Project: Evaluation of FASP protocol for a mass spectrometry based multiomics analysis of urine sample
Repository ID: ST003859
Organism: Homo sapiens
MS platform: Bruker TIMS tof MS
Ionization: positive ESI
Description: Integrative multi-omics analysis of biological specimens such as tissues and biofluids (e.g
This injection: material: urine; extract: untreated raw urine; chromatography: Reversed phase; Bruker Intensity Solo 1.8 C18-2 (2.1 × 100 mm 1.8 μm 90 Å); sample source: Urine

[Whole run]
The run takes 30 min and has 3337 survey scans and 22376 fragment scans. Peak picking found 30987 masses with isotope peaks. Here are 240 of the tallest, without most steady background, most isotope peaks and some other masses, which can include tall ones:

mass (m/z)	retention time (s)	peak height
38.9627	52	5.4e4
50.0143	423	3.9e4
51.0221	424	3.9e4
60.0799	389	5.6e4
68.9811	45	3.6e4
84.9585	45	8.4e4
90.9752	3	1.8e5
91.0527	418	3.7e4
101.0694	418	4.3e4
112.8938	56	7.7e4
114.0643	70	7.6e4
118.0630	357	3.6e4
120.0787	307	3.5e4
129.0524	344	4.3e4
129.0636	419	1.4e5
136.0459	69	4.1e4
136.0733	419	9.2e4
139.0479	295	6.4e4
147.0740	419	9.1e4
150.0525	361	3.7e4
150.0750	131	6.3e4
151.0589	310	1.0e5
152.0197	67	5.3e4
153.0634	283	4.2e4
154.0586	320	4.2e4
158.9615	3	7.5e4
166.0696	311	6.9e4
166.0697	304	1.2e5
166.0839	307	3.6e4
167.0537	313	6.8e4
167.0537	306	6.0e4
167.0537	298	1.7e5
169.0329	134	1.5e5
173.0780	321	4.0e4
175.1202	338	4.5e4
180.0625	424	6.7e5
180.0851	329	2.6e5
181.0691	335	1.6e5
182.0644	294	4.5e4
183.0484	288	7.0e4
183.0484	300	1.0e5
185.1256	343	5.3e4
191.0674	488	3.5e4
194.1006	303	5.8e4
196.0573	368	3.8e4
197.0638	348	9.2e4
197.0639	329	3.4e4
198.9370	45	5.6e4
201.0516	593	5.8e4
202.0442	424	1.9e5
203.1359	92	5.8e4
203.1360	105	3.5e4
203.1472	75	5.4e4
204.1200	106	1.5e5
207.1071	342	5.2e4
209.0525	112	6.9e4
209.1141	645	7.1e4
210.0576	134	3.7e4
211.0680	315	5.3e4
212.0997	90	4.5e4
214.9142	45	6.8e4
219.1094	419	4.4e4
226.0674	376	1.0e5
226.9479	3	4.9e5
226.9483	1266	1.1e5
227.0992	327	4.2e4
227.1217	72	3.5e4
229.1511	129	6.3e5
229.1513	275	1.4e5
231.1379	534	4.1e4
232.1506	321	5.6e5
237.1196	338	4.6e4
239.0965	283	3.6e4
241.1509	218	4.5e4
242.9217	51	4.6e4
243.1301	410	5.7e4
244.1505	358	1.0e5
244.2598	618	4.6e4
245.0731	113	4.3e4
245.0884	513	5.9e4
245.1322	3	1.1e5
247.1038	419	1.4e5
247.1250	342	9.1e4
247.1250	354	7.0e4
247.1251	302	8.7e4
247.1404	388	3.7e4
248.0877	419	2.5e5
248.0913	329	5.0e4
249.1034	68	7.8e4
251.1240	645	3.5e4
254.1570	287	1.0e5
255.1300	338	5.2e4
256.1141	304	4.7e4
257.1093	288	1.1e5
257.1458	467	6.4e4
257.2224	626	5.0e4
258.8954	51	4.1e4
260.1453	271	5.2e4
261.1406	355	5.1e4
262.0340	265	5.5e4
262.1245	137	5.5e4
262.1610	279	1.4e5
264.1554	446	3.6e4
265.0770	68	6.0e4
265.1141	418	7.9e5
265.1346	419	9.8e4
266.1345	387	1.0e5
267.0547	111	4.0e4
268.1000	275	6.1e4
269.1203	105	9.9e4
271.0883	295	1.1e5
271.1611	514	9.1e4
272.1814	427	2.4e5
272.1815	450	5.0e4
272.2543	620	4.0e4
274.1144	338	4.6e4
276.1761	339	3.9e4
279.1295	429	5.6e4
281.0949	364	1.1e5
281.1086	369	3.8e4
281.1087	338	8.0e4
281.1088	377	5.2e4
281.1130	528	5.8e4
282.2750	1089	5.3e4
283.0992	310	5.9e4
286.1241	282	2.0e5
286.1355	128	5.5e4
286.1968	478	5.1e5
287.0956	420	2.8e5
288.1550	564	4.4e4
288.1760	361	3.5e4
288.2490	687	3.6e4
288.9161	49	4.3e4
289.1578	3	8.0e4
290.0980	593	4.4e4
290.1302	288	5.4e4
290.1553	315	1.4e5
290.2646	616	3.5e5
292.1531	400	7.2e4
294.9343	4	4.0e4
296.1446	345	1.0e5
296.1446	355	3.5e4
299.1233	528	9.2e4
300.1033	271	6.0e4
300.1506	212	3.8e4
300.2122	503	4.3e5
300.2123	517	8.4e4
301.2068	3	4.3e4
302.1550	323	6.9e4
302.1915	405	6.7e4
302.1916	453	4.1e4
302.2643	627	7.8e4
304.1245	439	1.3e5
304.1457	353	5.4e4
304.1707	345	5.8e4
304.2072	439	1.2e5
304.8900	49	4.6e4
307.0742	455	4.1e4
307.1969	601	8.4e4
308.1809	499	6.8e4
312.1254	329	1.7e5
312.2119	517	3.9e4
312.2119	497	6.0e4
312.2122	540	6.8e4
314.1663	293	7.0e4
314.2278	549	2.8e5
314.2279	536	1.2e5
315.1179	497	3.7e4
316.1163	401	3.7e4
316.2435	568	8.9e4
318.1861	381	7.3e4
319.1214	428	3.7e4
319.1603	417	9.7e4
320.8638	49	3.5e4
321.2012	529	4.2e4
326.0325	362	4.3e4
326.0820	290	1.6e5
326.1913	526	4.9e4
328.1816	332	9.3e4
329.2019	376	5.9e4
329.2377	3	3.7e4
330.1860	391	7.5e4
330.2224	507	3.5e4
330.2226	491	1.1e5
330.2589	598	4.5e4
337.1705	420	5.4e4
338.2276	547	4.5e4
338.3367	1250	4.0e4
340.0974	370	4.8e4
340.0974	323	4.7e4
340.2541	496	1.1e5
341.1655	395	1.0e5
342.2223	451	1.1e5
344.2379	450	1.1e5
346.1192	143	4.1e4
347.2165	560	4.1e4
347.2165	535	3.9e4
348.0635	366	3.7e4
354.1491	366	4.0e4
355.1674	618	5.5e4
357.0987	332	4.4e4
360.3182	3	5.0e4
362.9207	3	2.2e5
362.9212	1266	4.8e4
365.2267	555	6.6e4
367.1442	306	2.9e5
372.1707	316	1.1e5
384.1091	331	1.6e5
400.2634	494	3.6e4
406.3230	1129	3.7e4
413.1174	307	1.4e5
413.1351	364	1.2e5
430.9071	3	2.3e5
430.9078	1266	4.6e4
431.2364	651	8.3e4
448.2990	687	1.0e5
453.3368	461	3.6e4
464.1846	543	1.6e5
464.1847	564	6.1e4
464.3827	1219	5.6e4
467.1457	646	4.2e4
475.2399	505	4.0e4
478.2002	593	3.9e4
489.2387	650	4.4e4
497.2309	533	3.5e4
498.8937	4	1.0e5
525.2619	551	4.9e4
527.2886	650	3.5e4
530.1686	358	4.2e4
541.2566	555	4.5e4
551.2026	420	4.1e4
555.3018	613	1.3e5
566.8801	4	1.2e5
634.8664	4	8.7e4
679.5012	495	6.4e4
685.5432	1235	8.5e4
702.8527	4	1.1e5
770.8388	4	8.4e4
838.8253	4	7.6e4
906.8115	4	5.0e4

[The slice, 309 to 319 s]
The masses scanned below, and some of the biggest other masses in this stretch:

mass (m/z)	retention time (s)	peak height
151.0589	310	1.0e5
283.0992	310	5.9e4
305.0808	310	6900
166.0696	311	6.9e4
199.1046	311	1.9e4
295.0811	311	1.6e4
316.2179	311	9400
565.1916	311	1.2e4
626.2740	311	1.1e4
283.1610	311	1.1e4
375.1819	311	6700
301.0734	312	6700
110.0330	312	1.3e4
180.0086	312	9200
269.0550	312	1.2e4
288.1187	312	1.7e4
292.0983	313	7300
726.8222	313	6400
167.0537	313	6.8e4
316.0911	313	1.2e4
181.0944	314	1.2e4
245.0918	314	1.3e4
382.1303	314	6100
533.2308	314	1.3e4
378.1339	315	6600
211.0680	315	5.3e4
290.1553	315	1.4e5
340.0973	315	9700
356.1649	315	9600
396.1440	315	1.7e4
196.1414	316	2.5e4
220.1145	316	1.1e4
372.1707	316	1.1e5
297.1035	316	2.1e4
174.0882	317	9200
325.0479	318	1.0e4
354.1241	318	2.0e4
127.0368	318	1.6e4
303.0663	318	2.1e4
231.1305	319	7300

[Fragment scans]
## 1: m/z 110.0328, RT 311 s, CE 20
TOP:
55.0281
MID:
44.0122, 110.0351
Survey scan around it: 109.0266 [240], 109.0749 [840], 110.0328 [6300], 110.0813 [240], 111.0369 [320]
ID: Likely formula C4H3N3O ([M+H]+, ion C4H4N3O+). A better scan would help confirm this. Confidence 0.92.
Chance of each structure for C4H3N3O [M+H]+:
  N=C1N=CC=NC1=O (in silico) (0.07)
  N=C1C=NC=NC1=O (in silico) (0.03)
  4-hydroxy-1H-imidazole-5-carbonitrile, N#Cc1[nH]cnc1O (0.03)
  Imidazooxazole, C1=NC2=NCOC2=N1 (0.03)
  something else (0.84)
Annotated peaks:
  110.0351 = precursor
  55.0281 = C2H3N2+ (C2HNO lost)
  44.0122 = CH2NO+ (C3H2N2 lost)

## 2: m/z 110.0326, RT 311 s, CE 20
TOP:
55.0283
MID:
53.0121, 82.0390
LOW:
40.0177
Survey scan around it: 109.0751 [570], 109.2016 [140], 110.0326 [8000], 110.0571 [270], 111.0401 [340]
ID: Fragments with one fitting formula: 55.0283 C2H3N2+, 53.0121 C2HN2+.

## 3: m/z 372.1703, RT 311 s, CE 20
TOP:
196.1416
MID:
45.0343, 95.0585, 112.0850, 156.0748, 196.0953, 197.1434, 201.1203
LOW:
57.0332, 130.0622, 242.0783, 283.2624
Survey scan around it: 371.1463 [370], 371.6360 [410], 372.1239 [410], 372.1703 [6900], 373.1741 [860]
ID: Mass differences fit C6H8O6 to 196.1416. Fragments with one fitting formula: 45.0343 C2H5O+.

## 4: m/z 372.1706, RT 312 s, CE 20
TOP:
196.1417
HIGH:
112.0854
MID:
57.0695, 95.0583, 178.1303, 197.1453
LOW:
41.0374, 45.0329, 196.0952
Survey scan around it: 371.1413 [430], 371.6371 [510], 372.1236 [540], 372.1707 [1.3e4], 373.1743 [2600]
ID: Mass differences fit C6H8O6 to 196.1417. Fragments with one fitting formula: 57.0695 C4H9+.

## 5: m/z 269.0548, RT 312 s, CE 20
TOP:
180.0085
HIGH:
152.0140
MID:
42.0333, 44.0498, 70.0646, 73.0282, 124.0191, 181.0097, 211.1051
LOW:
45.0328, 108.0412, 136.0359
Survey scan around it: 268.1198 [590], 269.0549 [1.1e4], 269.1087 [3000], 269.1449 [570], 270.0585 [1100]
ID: Candidate ion formulas, none certain: C11H13N2O4S+ 0.12. Fragments with one fitting formula: 73.0282 C3H5O2+, 70.0646 C4H8N+, 44.0498 C2H6N+, 42.0333 C2H4N+.

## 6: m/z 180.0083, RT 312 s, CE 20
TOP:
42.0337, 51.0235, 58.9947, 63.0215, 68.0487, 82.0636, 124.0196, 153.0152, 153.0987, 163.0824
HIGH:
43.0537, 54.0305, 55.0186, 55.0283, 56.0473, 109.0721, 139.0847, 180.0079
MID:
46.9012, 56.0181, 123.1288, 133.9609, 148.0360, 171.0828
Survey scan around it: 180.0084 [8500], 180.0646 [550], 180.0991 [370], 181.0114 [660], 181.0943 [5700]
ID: Fragments with one fitting formula: 55.0283 C2H3N2+, 55.0186 C3H3O+, 42.0337 C2H4N+.

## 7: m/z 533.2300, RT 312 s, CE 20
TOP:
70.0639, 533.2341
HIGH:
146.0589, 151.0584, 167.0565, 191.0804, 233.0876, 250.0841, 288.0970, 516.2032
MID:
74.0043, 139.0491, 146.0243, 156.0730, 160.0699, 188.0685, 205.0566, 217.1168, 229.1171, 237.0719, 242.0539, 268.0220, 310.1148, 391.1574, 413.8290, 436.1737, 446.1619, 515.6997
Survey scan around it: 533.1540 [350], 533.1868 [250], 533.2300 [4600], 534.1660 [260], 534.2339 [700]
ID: Candidate ion formulas, none certain: C22H38N4O9P+ 0.20. Mass differences fit NH3 to 516.2032. Fragments with one fitting formula: 70.0639 C4H8N+.

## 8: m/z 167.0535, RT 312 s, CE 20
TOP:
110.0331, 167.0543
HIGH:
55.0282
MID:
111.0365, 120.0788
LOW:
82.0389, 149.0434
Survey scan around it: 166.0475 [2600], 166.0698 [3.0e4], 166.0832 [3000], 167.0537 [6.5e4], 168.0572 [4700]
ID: [M+H]+ of C6H6N4O2; best candidate, uncertain: 1-Methylxanthine, Cn1c(=O)[nH]c2nc[nH]c2c1=O. Confidence 0.67.
Chance of each structure for C6H6N4O2 [M+H]+:
  1-Methylxanthine, Cn1c(=O)[nH]c2nc[nH]c2c1=O (0.67)
  something else (0.33)
Annotated peaks:
  167.0543 = precursor
  149.0434 = C6H5N4O+ (H2O lost)
  110.0331 = C4H4N3O+ (C2H3NO lost)
  82.0389 = C3H4N3+ (C3H3NO2 lost)
  55.0282 = C2H3N2+

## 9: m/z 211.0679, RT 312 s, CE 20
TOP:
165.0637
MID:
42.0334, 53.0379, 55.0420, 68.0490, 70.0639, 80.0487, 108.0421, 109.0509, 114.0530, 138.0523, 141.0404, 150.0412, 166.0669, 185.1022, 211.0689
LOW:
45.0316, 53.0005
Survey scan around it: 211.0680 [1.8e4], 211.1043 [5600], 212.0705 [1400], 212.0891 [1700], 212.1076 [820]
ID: Likely formula C9H10N2O4 ([M+H]+, ion C9H11N2O4+). Confidence 0.95.
Annotated peaks:
  211.0689 = precursor
  165.0637 = C8H9N2O2+ (CH2O2 lost)
  114.0530 = C5H8NO2+ (C4H3NO2 lost)
  108.0421 = C6H6NO+
  80.0487 = C5H6N+
  70.0639 = C4H8N+
  68.0490 = C4H6N+
  53.0379 = C4H5+
  53.0005 = C3HO+
  45.0316 = C2H5O+
  42.0334 = C2H4N+

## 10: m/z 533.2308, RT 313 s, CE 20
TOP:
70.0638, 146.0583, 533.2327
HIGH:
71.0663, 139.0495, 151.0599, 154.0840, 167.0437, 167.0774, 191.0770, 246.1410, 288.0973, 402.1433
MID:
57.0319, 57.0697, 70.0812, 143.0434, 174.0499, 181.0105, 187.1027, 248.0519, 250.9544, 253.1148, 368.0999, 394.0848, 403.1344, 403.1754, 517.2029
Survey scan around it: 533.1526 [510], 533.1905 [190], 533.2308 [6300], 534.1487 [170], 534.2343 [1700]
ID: Candidate ion formulas, none certain: C23H37N2O12+ 0.12. Fragments with one fitting formula: 70.0638 C4H8N+, 57.0697 C4H9+, 57.0319 C3H5O+.

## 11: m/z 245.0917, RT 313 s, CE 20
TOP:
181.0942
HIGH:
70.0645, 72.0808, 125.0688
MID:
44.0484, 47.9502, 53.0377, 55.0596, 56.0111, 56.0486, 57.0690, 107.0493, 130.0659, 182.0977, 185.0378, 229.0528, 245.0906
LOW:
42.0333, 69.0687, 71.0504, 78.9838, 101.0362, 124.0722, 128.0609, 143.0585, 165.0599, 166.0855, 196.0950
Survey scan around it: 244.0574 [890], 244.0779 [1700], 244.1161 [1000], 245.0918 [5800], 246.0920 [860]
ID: Best ion formula, uncertain: C10H17N2O3S+. A better scan would help confirm this. Confidence 0.78.
Chance of each structure for C10H16N2O3S [M+H]+:
  Cyclo(L-Pro-OMet), C[S+]([O-])CCC1NC(=O)C2CCCN2C1=O (0.21)
  CS(=O)CCN1CC(=O)N2CCCC2C1=O (0.03)
  something else (0.76)
Annotated peaks:
  196.0950 = C10H14NO3+ (H3NS lost)
  185.0378 = C7H9N2O2S+ (C3H8O lost)
  181.0942 = C9H13N2O2+ (CH4OS lost)
  166.0855 = C9H12NO2+ (CH5NOS lost)
  143.0585 = C9H7N2+
  130.0659 = C9H8N+
  125.0688 = C6H9N2O+
  107.0493 = C7H7O+
  101.0362 = C8H5+
  78.9838 = CH3O2S+
  72.0808 = C4H10N+
  71.0504 = C4H7O+
  70.0645 = C4H8N+
  69.0687 = C5H9+
  57.0690 = C4H9+
  56.0486 = C3H6N+
  56.0111 = C2H2NO+
  53.0377 = C4H5+
  44.0484 = C2H6N+
  42.0333 = C2H4N+

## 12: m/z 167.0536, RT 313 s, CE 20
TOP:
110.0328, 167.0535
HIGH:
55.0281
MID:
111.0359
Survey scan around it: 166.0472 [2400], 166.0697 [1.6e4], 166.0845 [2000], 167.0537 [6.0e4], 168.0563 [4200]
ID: [M+H]+ of C6H6N4O2; best candidate, uncertain: 1-Methylxanthine, Cn1c(=O)[nH]c2nc[nH]c2c1=O. Confidence 0.67.
Chance of each structure for C6H6N4O2 [M+H]+:
  1-Methylxanthine, Cn1c(=O)[nH]c2nc[nH]c2c1=O (0.67)
  something else (0.33)
Annotated peaks:
  167.0535 = precursor
  110.0328 = C4H4N3O+ (C2H3NO lost)
  55.0281 = C2H3N2+

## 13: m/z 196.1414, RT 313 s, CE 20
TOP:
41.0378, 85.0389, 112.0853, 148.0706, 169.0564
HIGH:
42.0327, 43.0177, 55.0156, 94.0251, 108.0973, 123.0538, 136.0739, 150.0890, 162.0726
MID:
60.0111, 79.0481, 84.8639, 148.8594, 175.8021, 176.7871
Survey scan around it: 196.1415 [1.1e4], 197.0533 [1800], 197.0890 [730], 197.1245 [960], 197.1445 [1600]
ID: Fragments with one fitting formula: 85.0389 C3H5N2O+, 43.0177 C2H3O+, 42.0327 C2H4N+, 41.0378 C3H5+.

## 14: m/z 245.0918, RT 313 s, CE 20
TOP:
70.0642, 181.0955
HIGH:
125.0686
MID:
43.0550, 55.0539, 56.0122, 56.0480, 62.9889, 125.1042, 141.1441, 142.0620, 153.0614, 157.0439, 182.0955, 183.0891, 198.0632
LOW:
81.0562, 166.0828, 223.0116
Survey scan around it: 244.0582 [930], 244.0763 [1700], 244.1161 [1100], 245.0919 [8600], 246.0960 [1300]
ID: [M+H]+ of C10H16N2O3S; a weak lead is Cyclo(L-Pro-OMet), C[S+]([O-])CCC1NC(=O)C2CCCN2C1=O or something close to it. Confidence 0.60. Likely class: Carboxylic acids and derivatives.
Annotated peaks:
  181.0955 = C9H13N2O2+ (CH4OS lost)
  157.0439 = C6H9N2OS+ (C4H8O2 lost)
  125.0686 = C6H9N2O+
  70.0642 = C4H8N+
  62.9889 = CH3OS+
  56.0480 = C3H6N+
  56.0122 = C2H2NO+
  55.0539 = C4H7+
  43.0550 = C3H7+

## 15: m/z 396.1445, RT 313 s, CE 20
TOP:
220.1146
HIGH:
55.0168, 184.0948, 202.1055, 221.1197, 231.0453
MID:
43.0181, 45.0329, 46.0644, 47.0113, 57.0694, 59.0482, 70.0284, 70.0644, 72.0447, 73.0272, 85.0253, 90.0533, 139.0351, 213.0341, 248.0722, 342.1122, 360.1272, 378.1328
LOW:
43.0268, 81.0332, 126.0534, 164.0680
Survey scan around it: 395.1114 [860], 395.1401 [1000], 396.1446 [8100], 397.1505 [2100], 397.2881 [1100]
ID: Best ion formula, uncertain: C15H26NO11+. A better scan would help confirm this. Confidence 0.76.
Annotated peaks:
  360.1272 = C15H22NO9+ (2 H2O lost)
  248.0722 = C9H14NO7+
  220.1146 = C9H18NO5+
  202.1055 = C9H16NO4+
  184.0948 = C9H14NO3+
  164.0680 = C9H10NO2+
  126.0534 = C6H8NO2+
  90.0533 = C3H8NO2+
  81.0332 = C5H5O+
  73.0272 = C3H5O2+
  72.0447 = C3H6NO+
  70.0644 = C4H8N+
  70.0284 = C3H4NO+
  59.0482 = C3H7O+
  57.0694 = C4H9+
  55.0168 = C3H3O+
  47.0113 = CH3O2+
  46.0644 = C2H8N+
  45.0329 = C2H5O+
  43.0181 = C2H3O+

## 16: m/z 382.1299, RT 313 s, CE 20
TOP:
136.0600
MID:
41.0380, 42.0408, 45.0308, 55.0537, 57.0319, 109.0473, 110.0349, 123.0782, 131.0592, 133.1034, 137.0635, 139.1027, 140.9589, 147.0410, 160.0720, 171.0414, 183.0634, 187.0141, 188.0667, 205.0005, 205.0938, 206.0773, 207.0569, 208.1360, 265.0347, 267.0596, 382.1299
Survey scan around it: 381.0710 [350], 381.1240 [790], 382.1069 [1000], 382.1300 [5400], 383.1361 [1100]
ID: Fragments with one fitting formula: 109.0473 C3H9O4+, 57.0319 C3H5O+, 55.0537 C4H7+, 41.0380 C3H5+.

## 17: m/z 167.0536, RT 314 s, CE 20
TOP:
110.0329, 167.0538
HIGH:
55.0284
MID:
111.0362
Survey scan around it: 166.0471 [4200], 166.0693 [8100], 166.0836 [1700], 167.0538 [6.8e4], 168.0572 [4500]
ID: The ion is C6H7N4O2+. Confidence 1.00. Likely class: Imidazopyrimidines.
Annotated peaks:
  167.0538 = precursor
  110.0329 = C4H4N3O+ (C2H3NO lost)
  55.0284 = C2H3N2+

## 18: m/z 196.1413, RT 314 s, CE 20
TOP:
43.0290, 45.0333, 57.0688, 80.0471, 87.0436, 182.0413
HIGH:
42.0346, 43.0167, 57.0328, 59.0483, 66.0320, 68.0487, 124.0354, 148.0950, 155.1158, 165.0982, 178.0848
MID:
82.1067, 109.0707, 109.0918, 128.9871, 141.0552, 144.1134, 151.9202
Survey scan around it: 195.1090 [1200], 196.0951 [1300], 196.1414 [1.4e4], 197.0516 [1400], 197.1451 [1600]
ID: Mass differences fit CH5N to 165.0982. Fragments with one fitting formula: 59.0483 C3H7O+, 57.0688 C4H9+, 57.0328 C3H5O+, 45.0333 C2H5O+, 43.0167 C2H3O+, 42.0346 C2H4N+.

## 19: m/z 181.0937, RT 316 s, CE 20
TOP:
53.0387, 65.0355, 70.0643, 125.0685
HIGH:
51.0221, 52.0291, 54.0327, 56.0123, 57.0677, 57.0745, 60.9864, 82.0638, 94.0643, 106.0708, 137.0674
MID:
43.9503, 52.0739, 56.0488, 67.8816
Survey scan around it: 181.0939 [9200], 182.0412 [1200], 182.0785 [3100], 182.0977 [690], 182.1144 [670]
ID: Comes out with scan 14, which has this ion among its fragments, so it may be a piece broken off in the ion source. Without that clue: Best ion formula, uncertain: C9H13N2O2+. A better scan would help confirm this. Confidence 0.84.
Annotated peaks:
  125.0685 = C6H9N2O+ (C3H4O lost)
  94.0643 = C6H8N+ (C3H5NO2 lost)
  82.0638 = C5H8N+ (C4H5NO2 lost)
  70.0643 = C4H8N+
  57.0677 = C4H9+
  56.0488 = C3H6N+
  56.0123 = C2H2NO+
  54.0327 = C3H4N+
  53.0387 = C4H5+
  51.0221 = C4H3+

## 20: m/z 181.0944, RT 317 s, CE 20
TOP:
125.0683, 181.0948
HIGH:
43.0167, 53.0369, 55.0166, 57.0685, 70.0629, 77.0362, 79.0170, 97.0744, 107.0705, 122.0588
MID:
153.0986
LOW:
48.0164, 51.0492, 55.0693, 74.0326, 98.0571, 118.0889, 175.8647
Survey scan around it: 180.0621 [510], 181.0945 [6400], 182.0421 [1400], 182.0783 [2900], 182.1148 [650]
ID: Appears at about the same time as scan 14, which has this ion among its fragments, so it may be a piece formed before the scan. Going by this scan only: Best ion formula, uncertain: C9H13N2O2+. A better scan would help confirm this. Confidence 0.86.
Annotated peaks:
  181.0948 = precursor
  122.0588 = C7H8NO+ (C2H5NO lost)
  97.0744 = C5H9N2+ (C4H4O2 lost)
  79.0170 = C5H3O+
  70.0629 = C4H8N+
  57.0685 = C4H9+
  55.0166 = C3H3O+
  53.0369 = C4H5+
  43.0167 = C2H3O+

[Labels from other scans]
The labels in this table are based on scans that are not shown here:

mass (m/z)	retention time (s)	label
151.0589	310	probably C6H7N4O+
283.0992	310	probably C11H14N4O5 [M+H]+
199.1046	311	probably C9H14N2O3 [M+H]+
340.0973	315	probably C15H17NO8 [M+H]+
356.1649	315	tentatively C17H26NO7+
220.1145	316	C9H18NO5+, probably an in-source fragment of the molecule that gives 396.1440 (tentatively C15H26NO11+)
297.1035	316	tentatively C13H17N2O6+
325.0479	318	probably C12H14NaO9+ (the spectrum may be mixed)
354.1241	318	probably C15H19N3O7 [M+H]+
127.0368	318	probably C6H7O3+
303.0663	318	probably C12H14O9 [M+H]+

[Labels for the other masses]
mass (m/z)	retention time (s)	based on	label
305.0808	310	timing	probably [M+Na]+ of the molecule that gives 283.0992 (C11H14N4O5)
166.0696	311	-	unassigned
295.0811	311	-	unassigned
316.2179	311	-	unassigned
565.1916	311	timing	probably [2M+H]+ of the molecule that gives 283.0992 (C11H14N4O5)
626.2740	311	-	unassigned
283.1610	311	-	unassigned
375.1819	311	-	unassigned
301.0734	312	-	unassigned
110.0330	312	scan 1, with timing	C4H4N3O+, probably an in-source fragment of the molecule that gives 167.0537 (tentatively 1-Methylxanthine)
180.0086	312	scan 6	unassigned
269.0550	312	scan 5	unassigned
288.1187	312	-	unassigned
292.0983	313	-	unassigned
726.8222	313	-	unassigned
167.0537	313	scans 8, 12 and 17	tentatively 1-Methylxanthine, C6H6N4O2 [M+H]+
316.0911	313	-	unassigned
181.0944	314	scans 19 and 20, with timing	C9H13N2O2+, probably an in-source fragment of the molecule that gives 245.0918 (tentatively Cyclo(L-Pro-OMet) or an isomer)
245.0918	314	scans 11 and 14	tentatively Cyclo(L-Pro-OMet) or an isomer, C10H16N2O3S [M+H]+
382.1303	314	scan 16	unassigned
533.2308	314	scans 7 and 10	unassigned
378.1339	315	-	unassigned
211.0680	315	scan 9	probably C9H10N2O4 [M+H]+
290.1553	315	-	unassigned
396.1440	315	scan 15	tentatively C15H26NO11+
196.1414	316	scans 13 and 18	unassigned
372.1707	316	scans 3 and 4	unassigned
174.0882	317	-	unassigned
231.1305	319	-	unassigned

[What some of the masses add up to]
- At 310 s, 3 masses probably come from one molecule, C11H14N4O5: 283.0992 [M+H]+, 305.0808 [M+Na]+ and 565.1916 [2M+H]+.
- At 313 s, 2 masses probably come from one molecule, tentatively 1-Methylxanthine (C6H6N4O2): 167.0537 [M+H]+ and 110.0330 fragment.
- At 314 s, 2 masses probably come from one molecule, tentatively Cyclo(L-Pro-OMet) or an isomer (C10H16N2O3S): 245.0918 [M+H]+ and 181.0944 fragment.